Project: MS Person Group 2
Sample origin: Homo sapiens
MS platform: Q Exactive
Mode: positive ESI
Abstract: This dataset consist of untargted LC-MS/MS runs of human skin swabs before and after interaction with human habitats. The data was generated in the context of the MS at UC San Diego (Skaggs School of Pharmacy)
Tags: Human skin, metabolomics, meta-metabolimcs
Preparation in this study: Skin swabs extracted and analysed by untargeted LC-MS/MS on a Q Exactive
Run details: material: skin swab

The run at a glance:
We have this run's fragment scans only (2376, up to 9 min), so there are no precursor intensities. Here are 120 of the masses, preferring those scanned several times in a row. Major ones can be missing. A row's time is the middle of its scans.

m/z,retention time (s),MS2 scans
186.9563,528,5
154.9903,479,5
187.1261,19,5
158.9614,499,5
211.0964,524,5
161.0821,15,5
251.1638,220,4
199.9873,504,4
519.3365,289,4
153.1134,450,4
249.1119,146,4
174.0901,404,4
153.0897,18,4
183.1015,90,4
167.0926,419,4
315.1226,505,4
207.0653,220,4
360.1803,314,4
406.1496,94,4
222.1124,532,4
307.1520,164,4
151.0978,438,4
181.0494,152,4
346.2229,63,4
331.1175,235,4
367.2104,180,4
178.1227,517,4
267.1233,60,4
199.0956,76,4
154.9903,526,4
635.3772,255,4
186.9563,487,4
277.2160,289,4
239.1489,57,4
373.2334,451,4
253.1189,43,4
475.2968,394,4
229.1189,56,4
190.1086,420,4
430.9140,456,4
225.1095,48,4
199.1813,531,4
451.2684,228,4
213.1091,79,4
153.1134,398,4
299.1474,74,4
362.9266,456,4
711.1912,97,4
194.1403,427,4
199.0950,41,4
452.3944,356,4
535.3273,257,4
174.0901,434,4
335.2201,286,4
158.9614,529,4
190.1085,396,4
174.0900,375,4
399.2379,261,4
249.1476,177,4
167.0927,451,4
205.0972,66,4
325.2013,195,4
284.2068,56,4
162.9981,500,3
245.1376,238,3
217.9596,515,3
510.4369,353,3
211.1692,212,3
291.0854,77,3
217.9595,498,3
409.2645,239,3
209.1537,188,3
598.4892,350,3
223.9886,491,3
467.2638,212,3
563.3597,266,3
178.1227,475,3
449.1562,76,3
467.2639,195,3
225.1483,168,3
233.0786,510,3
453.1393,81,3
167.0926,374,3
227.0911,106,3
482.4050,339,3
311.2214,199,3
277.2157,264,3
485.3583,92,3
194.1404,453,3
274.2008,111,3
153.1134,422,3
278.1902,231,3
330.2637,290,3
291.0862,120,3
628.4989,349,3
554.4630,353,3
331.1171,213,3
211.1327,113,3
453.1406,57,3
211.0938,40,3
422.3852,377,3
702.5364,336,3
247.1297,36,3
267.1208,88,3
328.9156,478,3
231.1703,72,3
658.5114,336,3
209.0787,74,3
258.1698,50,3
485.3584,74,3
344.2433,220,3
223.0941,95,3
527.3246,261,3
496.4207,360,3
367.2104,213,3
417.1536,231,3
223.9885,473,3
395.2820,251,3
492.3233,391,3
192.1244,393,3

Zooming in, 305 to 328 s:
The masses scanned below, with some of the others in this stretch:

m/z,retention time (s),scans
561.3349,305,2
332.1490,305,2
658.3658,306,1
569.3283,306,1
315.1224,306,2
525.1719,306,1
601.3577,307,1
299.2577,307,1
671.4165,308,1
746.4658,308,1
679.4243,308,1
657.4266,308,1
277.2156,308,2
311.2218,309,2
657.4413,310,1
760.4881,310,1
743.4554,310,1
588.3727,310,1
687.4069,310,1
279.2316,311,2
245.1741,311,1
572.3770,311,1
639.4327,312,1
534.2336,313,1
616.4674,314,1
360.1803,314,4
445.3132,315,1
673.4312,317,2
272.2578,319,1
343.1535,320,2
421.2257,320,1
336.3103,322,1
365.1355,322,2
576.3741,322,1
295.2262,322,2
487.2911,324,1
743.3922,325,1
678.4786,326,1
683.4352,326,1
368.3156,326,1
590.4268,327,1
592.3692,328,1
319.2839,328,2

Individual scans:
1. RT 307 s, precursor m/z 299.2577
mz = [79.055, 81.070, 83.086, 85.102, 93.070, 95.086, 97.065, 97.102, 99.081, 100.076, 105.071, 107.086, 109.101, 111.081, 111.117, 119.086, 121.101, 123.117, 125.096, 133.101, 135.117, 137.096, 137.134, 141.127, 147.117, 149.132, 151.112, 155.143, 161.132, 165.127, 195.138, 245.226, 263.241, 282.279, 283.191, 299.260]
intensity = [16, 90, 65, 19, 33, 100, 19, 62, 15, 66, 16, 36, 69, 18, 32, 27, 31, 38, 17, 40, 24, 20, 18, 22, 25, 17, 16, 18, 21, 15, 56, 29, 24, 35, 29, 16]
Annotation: C18H35O3+; most likely C18H34O3 as [M+H]+. No structure assigned.
Ranked candidates for C18H34O3 [M+H]+:
  FA 18:1+1O, CCCCCCCCC1OC1CCCCCCCC(=O)O 22%
  something else 78%
Peak formulas, by exact mass:
  299.260 precursor
  245.226 C18H29+ (loss of 3 H2O)
  161.132 C12H17+
  155.143 C10H19O+
  151.112 C10H15O+
  149.132 C11H17+
  147.117 C11H15+
  141.127 C9H17O+
  137.096 C9H13O+
  135.117 C10H15+
  133.101 C10H13+
  123.117 C9H15+
  119.086 C9H11+
  111.117 C8H15+
  111.081 C7H11O+
  109.101 C8H13+
  107.086 C8H11+
  99.081 C6H11O+
  97.102 C7H13+
  97.065 C6H9O+
  95.086 C7H11+
  93.070 C7H9+
  85.102 C6H13+
  83.086 C6H11+
  81.070 C6H9+
  79.055 C6H7+

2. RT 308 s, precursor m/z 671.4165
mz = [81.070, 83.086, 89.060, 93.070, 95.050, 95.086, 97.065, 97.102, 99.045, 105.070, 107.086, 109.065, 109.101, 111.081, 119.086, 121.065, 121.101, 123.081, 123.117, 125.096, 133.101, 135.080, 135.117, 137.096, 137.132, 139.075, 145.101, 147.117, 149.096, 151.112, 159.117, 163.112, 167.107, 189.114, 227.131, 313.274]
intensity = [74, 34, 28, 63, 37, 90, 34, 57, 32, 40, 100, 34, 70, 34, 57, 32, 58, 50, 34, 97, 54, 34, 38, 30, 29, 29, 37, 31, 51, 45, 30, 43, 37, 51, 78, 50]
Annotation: By mass alone: 159.117 C12H15+, 149.096 C10H13O+, 147.117 C11H15+, 145.101 C11H13+, 137.132 C10H17+, 137.096 C9H13O+, 135.117 C10H15+, 133.101 C10H13+, 123.117 C9H15+, 121.065 C8H9O+, 119.086 C9H11+, 111.081 C7H11O+, 109.101 C8H13+, 109.065 C7H9O+, 107.086 C8H11+, 105.070 C8H9+, 99.045 C5H7O2+, 97.102 C7H13+, 97.065 C6H9O+, 95.086 C7H11+, 95.050 C6H7O+, 93.070 C7H9+, 89.060 C4H9O2+, 83.086 C6H11+, 81.070 C6H9+.

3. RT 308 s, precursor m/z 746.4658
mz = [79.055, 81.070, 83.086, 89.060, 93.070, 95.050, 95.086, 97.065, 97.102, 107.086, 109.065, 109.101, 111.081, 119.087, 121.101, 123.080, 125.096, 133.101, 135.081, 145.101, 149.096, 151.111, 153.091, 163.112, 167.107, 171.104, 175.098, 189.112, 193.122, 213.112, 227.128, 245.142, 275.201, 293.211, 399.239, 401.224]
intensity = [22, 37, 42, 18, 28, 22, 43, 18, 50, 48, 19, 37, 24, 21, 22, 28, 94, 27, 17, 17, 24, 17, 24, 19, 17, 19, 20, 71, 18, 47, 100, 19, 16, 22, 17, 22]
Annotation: By mass alone: 149.096 C10H13O+, 145.101 C11H13+, 133.101 C10H13+, 111.081 C7H11O+, 109.101 C8H13+, 109.065 C7H9O+, 107.086 C8H11+, 97.102 C7H13+, 97.065 C6H9O+, 95.086 C7H11+, 95.050 C6H7O+, 93.070 C7H9+, 89.060 C4H9O2+, 83.086 C6H11+, 81.070 C6H9+, 79.055 C6H7+. Formula candidates: C38H68NO13+ 0.15.

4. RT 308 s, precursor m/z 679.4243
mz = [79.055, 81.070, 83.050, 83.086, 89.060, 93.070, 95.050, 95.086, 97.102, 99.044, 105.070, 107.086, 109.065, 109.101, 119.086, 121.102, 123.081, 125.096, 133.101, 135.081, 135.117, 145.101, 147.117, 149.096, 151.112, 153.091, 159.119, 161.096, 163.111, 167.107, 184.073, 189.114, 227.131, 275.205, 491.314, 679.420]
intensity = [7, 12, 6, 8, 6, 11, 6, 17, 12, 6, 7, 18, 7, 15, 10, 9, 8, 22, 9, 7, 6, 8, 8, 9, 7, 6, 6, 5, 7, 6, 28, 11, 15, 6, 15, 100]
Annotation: By mass alone: 151.112 C10H15O+, 147.117 C11H15+, 145.101 C11H13+, 135.117 C10H15+, 133.101 C10H13+, 119.086 C9H11+, 109.101 C8H13+, 109.065 C7H9O+, 107.086 C8H11+, 105.070 C8H9+, 99.044 C5H7O2+, 97.102 C7H13+, 95.086 C7H11+, 95.050 C6H7O+, 93.070 C7H9+, 89.060 C4H9O2+, 83.086 C6H11+, 83.050 C5H7O+, 81.070 C6H9+, 79.055 C6H7+.

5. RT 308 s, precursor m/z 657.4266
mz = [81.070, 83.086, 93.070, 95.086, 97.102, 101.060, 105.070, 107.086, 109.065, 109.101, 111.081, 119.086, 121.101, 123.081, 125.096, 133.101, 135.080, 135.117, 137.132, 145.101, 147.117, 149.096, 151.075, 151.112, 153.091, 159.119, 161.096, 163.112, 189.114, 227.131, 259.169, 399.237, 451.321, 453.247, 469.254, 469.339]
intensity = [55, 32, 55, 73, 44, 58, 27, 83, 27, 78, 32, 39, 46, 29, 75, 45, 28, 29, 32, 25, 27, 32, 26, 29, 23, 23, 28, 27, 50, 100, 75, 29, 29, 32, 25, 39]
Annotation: By mass alone: 163.112 C11H15O+, 147.117 C11H15+, 145.101 C11H13+, 137.132 C10H17+, 135.117 C10H15+, 133.101 C10H13+, 119.086 C9H11+, 111.081 C7H11O+, 109.101 C8H13+, 109.065 C7H9O+, 107.086 C8H11+, 105.070 C8H9+, 101.060 C5H9O2+, 97.102 C7H13+, 95.086 C7H11+, 93.070 C7H9+, 83.086 C6H11+, 81.070 C6H9+.

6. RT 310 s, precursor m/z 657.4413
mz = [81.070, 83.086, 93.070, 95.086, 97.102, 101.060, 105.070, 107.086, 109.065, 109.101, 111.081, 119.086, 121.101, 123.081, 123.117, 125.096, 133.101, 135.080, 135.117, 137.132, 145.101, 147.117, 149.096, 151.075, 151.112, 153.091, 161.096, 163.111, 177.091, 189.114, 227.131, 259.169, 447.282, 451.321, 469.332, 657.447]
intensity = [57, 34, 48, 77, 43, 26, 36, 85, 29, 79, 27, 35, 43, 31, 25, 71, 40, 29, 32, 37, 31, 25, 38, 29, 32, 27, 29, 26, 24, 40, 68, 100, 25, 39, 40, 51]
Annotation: By mass alone: 147.117 C11H15+, 145.101 C11H13+, 137.132 C10H17+, 135.117 C10H15+, 133.101 C10H13+, 123.117 C9H15+, 119.086 C9H11+, 111.081 C7H11O+, 109.101 C8H13+, 109.065 C7H9O+, 107.086 C8H11+, 105.070 C8H9+, 101.060 C5H9O2+, 97.102 C7H13+, 95.086 C7H11+, 93.070 C7H9+, 83.086 C6H11+, 81.070 C6H9+.

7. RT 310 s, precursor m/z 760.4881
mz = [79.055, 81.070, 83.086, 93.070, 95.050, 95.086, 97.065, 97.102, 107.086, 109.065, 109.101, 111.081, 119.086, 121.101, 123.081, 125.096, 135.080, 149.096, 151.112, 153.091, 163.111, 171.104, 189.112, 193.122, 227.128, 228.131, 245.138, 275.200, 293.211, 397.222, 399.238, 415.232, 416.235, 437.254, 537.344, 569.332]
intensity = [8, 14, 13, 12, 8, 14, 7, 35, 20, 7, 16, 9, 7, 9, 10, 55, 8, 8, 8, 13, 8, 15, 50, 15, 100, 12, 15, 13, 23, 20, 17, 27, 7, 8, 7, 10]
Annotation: C39H70NO13+; most likely C39H66O13 as [M+NH4]+. No structure assigned.
Peak formulas, by exact mass:
  569.332 C30H49O10+
  537.344 C30H49O8+
  437.254 C24H37O7+
  415.232 C21H35O8+
  399.238 C21H35O7+
  397.222 C21H33O7+
  293.211 C18H29O3+
  275.200 C18H27O2+
  245.138 C12H21O5+
  227.128 C12H19O4+
  193.122 C12H17O2+
  189.112 C9H17O4+
  171.104 C12H13N+•
  163.111 C11H15O+
  153.091 C9H13O2+
  151.112 C10H15O+
  149.096 C10H13O+
  119.086 C9H11+
  111.081 C7H11O+
  109.101 C8H13+
  109.065 C7H9O+
  107.086 C8H11+
  97.102 C7H13+
  97.065 C6H9O+
  95.086 C7H11+
  95.050 C6H7O+
  93.070 C7H9+
  83.086 C6H11+
  81.070 C6H9+
  79.055 C6H7+

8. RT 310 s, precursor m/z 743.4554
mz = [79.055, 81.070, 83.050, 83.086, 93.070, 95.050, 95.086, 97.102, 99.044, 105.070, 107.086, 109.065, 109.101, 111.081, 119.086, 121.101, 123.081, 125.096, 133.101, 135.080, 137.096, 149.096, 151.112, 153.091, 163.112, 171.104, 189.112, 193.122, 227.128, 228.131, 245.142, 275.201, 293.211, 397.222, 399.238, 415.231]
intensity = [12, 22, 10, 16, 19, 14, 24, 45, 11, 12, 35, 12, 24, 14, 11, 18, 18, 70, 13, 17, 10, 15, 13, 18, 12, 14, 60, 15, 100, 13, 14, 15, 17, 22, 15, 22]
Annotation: Tentative composition C39H67O13+. This ion alone may not settle the call.
Peak formulas, by exact mass:
  415.231 C21H35O8+
  399.238 C21H35O7+
  397.222 C21H33O7+
  293.211 C18H29O3+
  275.201 C18H27O2+
  227.128 C12H19O4+
  193.122 C12H17O2+
  189.112 C9H17O4+
  163.112 C11H15O+
  153.091 C9H13O2+
  151.112 C10H15O+
  149.096 C10H13O+
  137.096 C9H13O+
  133.101 C10H13+
  119.086 C9H11+
  111.081 C7H11O+
  109.101 C8H13+
  109.065 C7H9O+
  107.086 C8H11+
  105.070 C8H9+
  99.044 C5H7O2+
  97.102 C7H13+
  95.086 C7H11+
  95.050 C6H7O+
  93.070 C7H9+
  83.086 C6H11+
  83.050 C5H7O+
  81.070 C6H9+
  79.055 C6H7+

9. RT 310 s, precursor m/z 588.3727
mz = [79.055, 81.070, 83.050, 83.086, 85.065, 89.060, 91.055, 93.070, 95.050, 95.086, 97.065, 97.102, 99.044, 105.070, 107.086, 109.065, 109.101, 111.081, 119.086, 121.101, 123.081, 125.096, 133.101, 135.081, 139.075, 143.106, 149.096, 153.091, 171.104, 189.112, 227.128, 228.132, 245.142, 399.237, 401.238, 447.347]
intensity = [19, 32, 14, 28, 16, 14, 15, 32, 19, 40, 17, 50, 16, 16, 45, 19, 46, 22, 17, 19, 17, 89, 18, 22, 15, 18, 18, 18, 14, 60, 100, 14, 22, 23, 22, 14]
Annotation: Tentative composition C30H54NO10+. This scan alone may not settle the call.
Peak formulas, by exact mass:
  447.347 C28H47O4+
  401.238 C17H37O10+
  399.237 C21H35O7+
  245.142 C15H19NO2+•
  227.128 C12H19O4+
  189.112 C9H17O4+
  171.104 C12H13N+•
  153.091 C9H13O2+
  149.096 C10H13O+
  143.106 C8H15O2+
  139.075 C8H11O2+
  133.101 C10H13+
  119.086 C9H11+
  111.081 C7H11O+
  109.101 C8H13+
  109.065 C7H9O+
  107.086 C8H11+
  105.070 C8H9+
  99.044 C5H7O2+
  97.102 C7H13+
  97.065 C6H9O+
  95.086 C7H11+
  95.050 C6H7O+
  93.070 C7H9+
  91.055 C7H7+
  89.060 C4H9O2+
  85.065 C5H9O+
  83.086 C6H11+
  83.050 C5H7O+
  81.070 C6H9+
  79.055 C6H7+

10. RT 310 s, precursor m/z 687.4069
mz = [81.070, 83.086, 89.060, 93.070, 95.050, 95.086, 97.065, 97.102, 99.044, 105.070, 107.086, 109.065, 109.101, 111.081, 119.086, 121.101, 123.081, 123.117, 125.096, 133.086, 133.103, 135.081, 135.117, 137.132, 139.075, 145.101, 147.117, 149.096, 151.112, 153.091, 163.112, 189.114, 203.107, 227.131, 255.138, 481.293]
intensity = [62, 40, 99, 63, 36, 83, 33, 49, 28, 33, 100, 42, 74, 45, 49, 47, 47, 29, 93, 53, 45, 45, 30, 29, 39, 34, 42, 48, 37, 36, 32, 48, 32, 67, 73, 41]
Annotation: By mass alone: 151.112 C10H15O+, 149.096 C10H13O+, 147.117 C11H15+, 145.101 C11H13+, 137.132 C10H17+, 135.117 C10H15+, 133.086 C6H13O3+, 123.117 C9H15+, 119.086 C9H11+, 111.081 C7H11O+, 109.101 C8H13+, 109.065 C7H9O+, 107.086 C8H11+, 105.070 C8H9+, 99.044 C5H7O2+, 97.102 C7H13+, 97.065 C6H9O+, 95.086 C7H11+, 95.050 C6H7O+, 93.070 C7H9+, 89.060 C4H9O2+, 83.086 C6H11+, 81.070 C6H9+. Formula candidates: C34H59N2O12+ 0.12.

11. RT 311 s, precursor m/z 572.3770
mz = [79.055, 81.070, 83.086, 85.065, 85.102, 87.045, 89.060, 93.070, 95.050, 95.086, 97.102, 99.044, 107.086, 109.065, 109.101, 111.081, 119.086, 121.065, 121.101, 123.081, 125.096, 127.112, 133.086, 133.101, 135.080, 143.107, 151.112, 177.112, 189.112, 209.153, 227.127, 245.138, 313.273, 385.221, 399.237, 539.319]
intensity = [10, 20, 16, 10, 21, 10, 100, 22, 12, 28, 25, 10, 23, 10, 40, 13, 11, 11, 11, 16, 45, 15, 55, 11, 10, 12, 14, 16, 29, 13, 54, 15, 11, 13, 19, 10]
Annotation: Tentative composition C30H54NO9+. This spectrum alone may not be enough to confirm it.
Peak formulas, by exact mass:
  399.237 C21H35O7+
  385.221 C20H33O7+
  313.273 C19H37O3+
  245.138 C12H21O5+
  227.127 C12H19O4+
  209.153 C13H21O2+
  189.112 C9H17O4+
  177.112 C8H17O4+
  151.112 C10H15O+
  143.107 C8H15O2+
  133.101 C10H13+
  133.086 C6H13O3+
  127.112 C8H15O+
  121.065 C8H9O+
  119.086 C9H11+
  111.081 C7H11O+
  109.101 C8H13+
  109.065 C7H9O+
  107.086 C8H11+
  99.044 C5H7O2+
  97.102 C7H13+
  95.086 C7H11+
  95.050 C6H7O+
  93.070 C7H9+
  89.060 C4H9O2+
  87.045 C4H7O2+
  85.102 C6H13+
  85.065 C5H9O+
  83.086 C6H11+
  81.070 C6H9+
  79.055 C6H7+

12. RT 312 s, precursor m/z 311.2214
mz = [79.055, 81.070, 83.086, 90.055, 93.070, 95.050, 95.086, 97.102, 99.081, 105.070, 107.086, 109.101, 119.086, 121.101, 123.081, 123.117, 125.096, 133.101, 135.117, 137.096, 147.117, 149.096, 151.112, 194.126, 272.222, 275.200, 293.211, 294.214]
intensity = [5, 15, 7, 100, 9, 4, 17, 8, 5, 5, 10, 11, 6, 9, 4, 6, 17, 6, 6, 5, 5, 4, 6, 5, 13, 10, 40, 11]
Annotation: C18H31O4+; most likely C18H30O4 as [M+H]+. No structure assigned. Some main peaks are unassigned, so the spectrum may be mixed.

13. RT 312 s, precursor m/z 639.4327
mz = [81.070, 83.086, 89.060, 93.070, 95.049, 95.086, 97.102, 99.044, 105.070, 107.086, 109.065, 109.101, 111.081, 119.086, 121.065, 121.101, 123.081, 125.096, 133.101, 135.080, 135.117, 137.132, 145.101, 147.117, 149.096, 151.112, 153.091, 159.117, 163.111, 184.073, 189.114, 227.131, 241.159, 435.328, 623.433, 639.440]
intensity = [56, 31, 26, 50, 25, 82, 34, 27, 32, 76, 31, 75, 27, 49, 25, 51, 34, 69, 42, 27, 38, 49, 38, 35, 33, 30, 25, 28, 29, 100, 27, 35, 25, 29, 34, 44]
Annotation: By mass alone: 159.117 C12H15+, 151.112 C10H15O+, 147.117 C11H15+, 145.101 C11H13+, 137.132 C10H17+, 135.117 C10H15+, 133.101 C10H13+, 121.065 C8H9O+, 119.086 C9H11+, 111.081 C7H11O+, 109.101 C8H13+, 109.065 C7H9O+, 107.086 C8H11+, 105.070 C8H9+, 99.044 C5H7O2+, 97.102 C7H13+, 95.086 C7H11+, 95.049 C6H7O+, 93.070 C7H9+, 89.060 C4H9O2+, 83.086 C6H11+, 81.070 C6H9+. Formula candidates: C31H64N2O9P+ 0.09.

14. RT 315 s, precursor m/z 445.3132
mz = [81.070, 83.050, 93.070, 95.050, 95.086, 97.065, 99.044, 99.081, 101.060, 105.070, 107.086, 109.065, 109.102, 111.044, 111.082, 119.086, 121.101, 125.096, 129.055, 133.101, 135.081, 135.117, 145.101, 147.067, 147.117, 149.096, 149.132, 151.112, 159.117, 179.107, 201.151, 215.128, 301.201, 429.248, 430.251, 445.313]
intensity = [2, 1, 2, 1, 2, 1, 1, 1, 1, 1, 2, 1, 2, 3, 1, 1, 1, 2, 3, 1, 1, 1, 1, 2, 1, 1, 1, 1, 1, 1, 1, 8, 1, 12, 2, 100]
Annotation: C22H46NaO7+; most likely C22H46O7 as [M+Na]+. No structure assigned. This ion alone may not settle the call.
Peak formulas, by exact mass:
  445.313 precursor
  215.128 C11H19O4+
  179.107 C11H15O2+
  159.117 C12H15+
  151.112 C10H15O+
  149.132 C11H17+
  149.096 C10H13O+
  147.117 C11H15+
  145.101 C11H13+
  135.117 C10H15+
  133.101 C10H13+
  129.055 C6H9O3+
  119.086 C9H11+
  111.044 C6H7O2+
  109.102 C8H13+
  109.065 C7H9O+
  107.086 C8H11+
  105.070 C8H9+
  101.060 C5H9O2+
  99.081 C6H11O+
  99.044 C5H7O2+
  97.065 C6H9O+
  95.086 C7H11+
  95.050 C6H7O+
  93.070 C7H9+
  83.050 C5H7O+
  81.070 C6H9+

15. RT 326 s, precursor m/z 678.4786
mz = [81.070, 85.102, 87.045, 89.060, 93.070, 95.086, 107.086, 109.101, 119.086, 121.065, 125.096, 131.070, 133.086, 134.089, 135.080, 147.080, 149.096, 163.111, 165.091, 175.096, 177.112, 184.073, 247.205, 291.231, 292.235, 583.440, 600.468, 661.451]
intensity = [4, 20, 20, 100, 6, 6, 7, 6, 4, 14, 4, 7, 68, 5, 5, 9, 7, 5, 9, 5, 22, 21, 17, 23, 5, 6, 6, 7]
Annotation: Tentatively CCCCCCCCCc1ccc(OCCOCCOCCOCCOCCOCCOCCOCCOCCOCCO)cc1 or a related isomer (C35H64O11, [M+NH4]+).
Ranked candidates for C35H64O11 [M+NH4]+:
  CCCCCCCCCc1ccc(OCCOCCOCCOCCOCCOCCOCCOCCOCCOCCO)cc1 17%
  CCCCCCC(C)(C)c1ccc(OCCOCCOCCOCCOCCOCCOCCOCCOCCOCCO)cc1 14%
  CC(C)CC(C)CC(C)c1ccc(OCCOCCOCCOCCOCCOCCOCCOCCOCCOCCO)cc1 6%
  something else 63%
Peak formulas, by exact mass:
  661.451 C35H65O11+ (loss of NH3)
  583.440 C30H63O10+ (loss of C5H5NO)
  291.231 C19H31O2+
  247.205 C17H27O+
  177.112 C8H17O4+
  175.096 C8H15O4+
  165.091 C10H13O2+
  163.111 C11H15O+
  149.096 C10H13O+
  147.080 C10H11O+
  133.086 C6H13O3+
  131.070 C6H11O3+
  121.065 C8H9O+
  119.086 C9H11+
  109.101 C8H13+
  107.086 C8H11+
  95.086 C7H11+
  93.070 C7H9+
  89.060 C4H9O2+
  87.045 C4H7O2+
  85.102 C6H13+
  81.070 C6H9+

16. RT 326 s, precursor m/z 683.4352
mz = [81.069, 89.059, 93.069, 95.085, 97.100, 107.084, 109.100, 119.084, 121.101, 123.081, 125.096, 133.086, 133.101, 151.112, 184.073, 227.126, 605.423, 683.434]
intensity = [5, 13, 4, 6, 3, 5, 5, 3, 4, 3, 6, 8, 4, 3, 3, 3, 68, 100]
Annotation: Appears at about the same time as scan 15, and the two masses fit one molecule, C35H64O11, as [M+NH4]+ there and [M+Na]+ here. The ion is then C35H64NaO11+.

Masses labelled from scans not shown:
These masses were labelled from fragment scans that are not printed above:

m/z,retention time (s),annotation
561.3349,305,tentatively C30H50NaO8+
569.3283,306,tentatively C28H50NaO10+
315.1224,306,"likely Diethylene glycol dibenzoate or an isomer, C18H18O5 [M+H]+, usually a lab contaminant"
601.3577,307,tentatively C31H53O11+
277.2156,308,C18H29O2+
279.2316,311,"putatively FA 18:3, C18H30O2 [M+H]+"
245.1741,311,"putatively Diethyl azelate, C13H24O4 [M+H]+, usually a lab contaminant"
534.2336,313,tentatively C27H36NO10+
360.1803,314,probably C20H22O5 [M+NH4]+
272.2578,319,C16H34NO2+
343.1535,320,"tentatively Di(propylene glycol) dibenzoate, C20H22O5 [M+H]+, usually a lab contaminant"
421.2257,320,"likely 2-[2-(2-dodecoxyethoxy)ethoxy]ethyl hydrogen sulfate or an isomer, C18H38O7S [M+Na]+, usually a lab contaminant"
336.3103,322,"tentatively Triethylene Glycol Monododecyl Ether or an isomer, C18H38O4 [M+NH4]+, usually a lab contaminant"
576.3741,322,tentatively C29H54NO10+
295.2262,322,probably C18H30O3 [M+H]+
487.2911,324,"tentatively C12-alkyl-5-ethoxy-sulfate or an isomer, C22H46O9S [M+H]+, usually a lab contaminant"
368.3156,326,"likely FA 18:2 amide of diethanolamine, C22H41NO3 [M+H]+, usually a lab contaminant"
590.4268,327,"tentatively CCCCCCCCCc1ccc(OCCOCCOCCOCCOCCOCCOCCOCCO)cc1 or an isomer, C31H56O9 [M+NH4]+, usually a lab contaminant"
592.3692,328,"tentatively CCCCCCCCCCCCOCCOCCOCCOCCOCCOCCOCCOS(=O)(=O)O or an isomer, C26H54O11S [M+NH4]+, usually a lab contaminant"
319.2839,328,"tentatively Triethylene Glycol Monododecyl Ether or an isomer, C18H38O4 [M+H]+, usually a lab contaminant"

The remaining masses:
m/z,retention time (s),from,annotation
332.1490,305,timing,"probably [M+NH4]+ of the molecule that gives 315.1224 (likely Diethylene glycol dibenzoate or an isomer), usually a lab contaminant"
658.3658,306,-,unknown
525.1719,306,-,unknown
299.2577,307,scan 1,probably C18H34O3 [M+H]+
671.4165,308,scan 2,unknown
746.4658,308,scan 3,unknown
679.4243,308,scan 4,unknown
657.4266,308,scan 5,unknown
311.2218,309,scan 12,probably C18H30O4 [M+H]+ (the spectrum may be mixed)
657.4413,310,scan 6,unknown
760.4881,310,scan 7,probably C39H66O13 [M+NH4]+
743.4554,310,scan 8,tentatively C39H67O13+
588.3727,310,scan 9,tentatively C30H54NO10+
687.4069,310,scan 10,unknown
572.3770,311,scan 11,tentatively C30H54NO9+
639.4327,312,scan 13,unknown
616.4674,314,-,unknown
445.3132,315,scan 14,probably C22H46O7 [M+Na]+
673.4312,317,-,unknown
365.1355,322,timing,"probably [M+Na]+ of the molecule that gives 343.1535 (tentatively Di(propylene glycol) dibenzoate), usually a lab contaminant"
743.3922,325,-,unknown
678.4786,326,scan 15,"tentatively CCCCCCCCCc1ccc(OCCOCCOCCOCCOCCOCCOCCOCCOCCOCCO)cc1 or an isomer, C35H64O11 [M+NH4]+, usually a lab contaminant"
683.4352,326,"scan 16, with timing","probably [M+Na]+ of the molecule that gives 678.4786 (C35H64O11), usually a lab contaminant"

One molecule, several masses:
- At 306 s, 2 masses probably come from one molecule, likely Diethylene glycol dibenzoate or an isomer (C18H18O5), usually a lab contaminant: 315.1224 [M+H]+ and 332.1490 [M+NH4]+.
- At 320 s, 2 masses probably come from one molecule, tentatively Di(propylene glycol) dibenzoate (C20H22O5), usually a lab contaminant: 343.1535 [M+H]+ and 365.1355 [M+Na]+.
- At 326 s, 2 masses probably come from one molecule, tentatively CCCCCCCCCc1ccc(OCCOCCOCCOCCOCCOCCOCCOCCOCCOCCO)cc1 or an isomer (C35H64O11), usually a lab contaminant: 678.4786 [M+NH4]+ and 683.4352 [M+Na]+.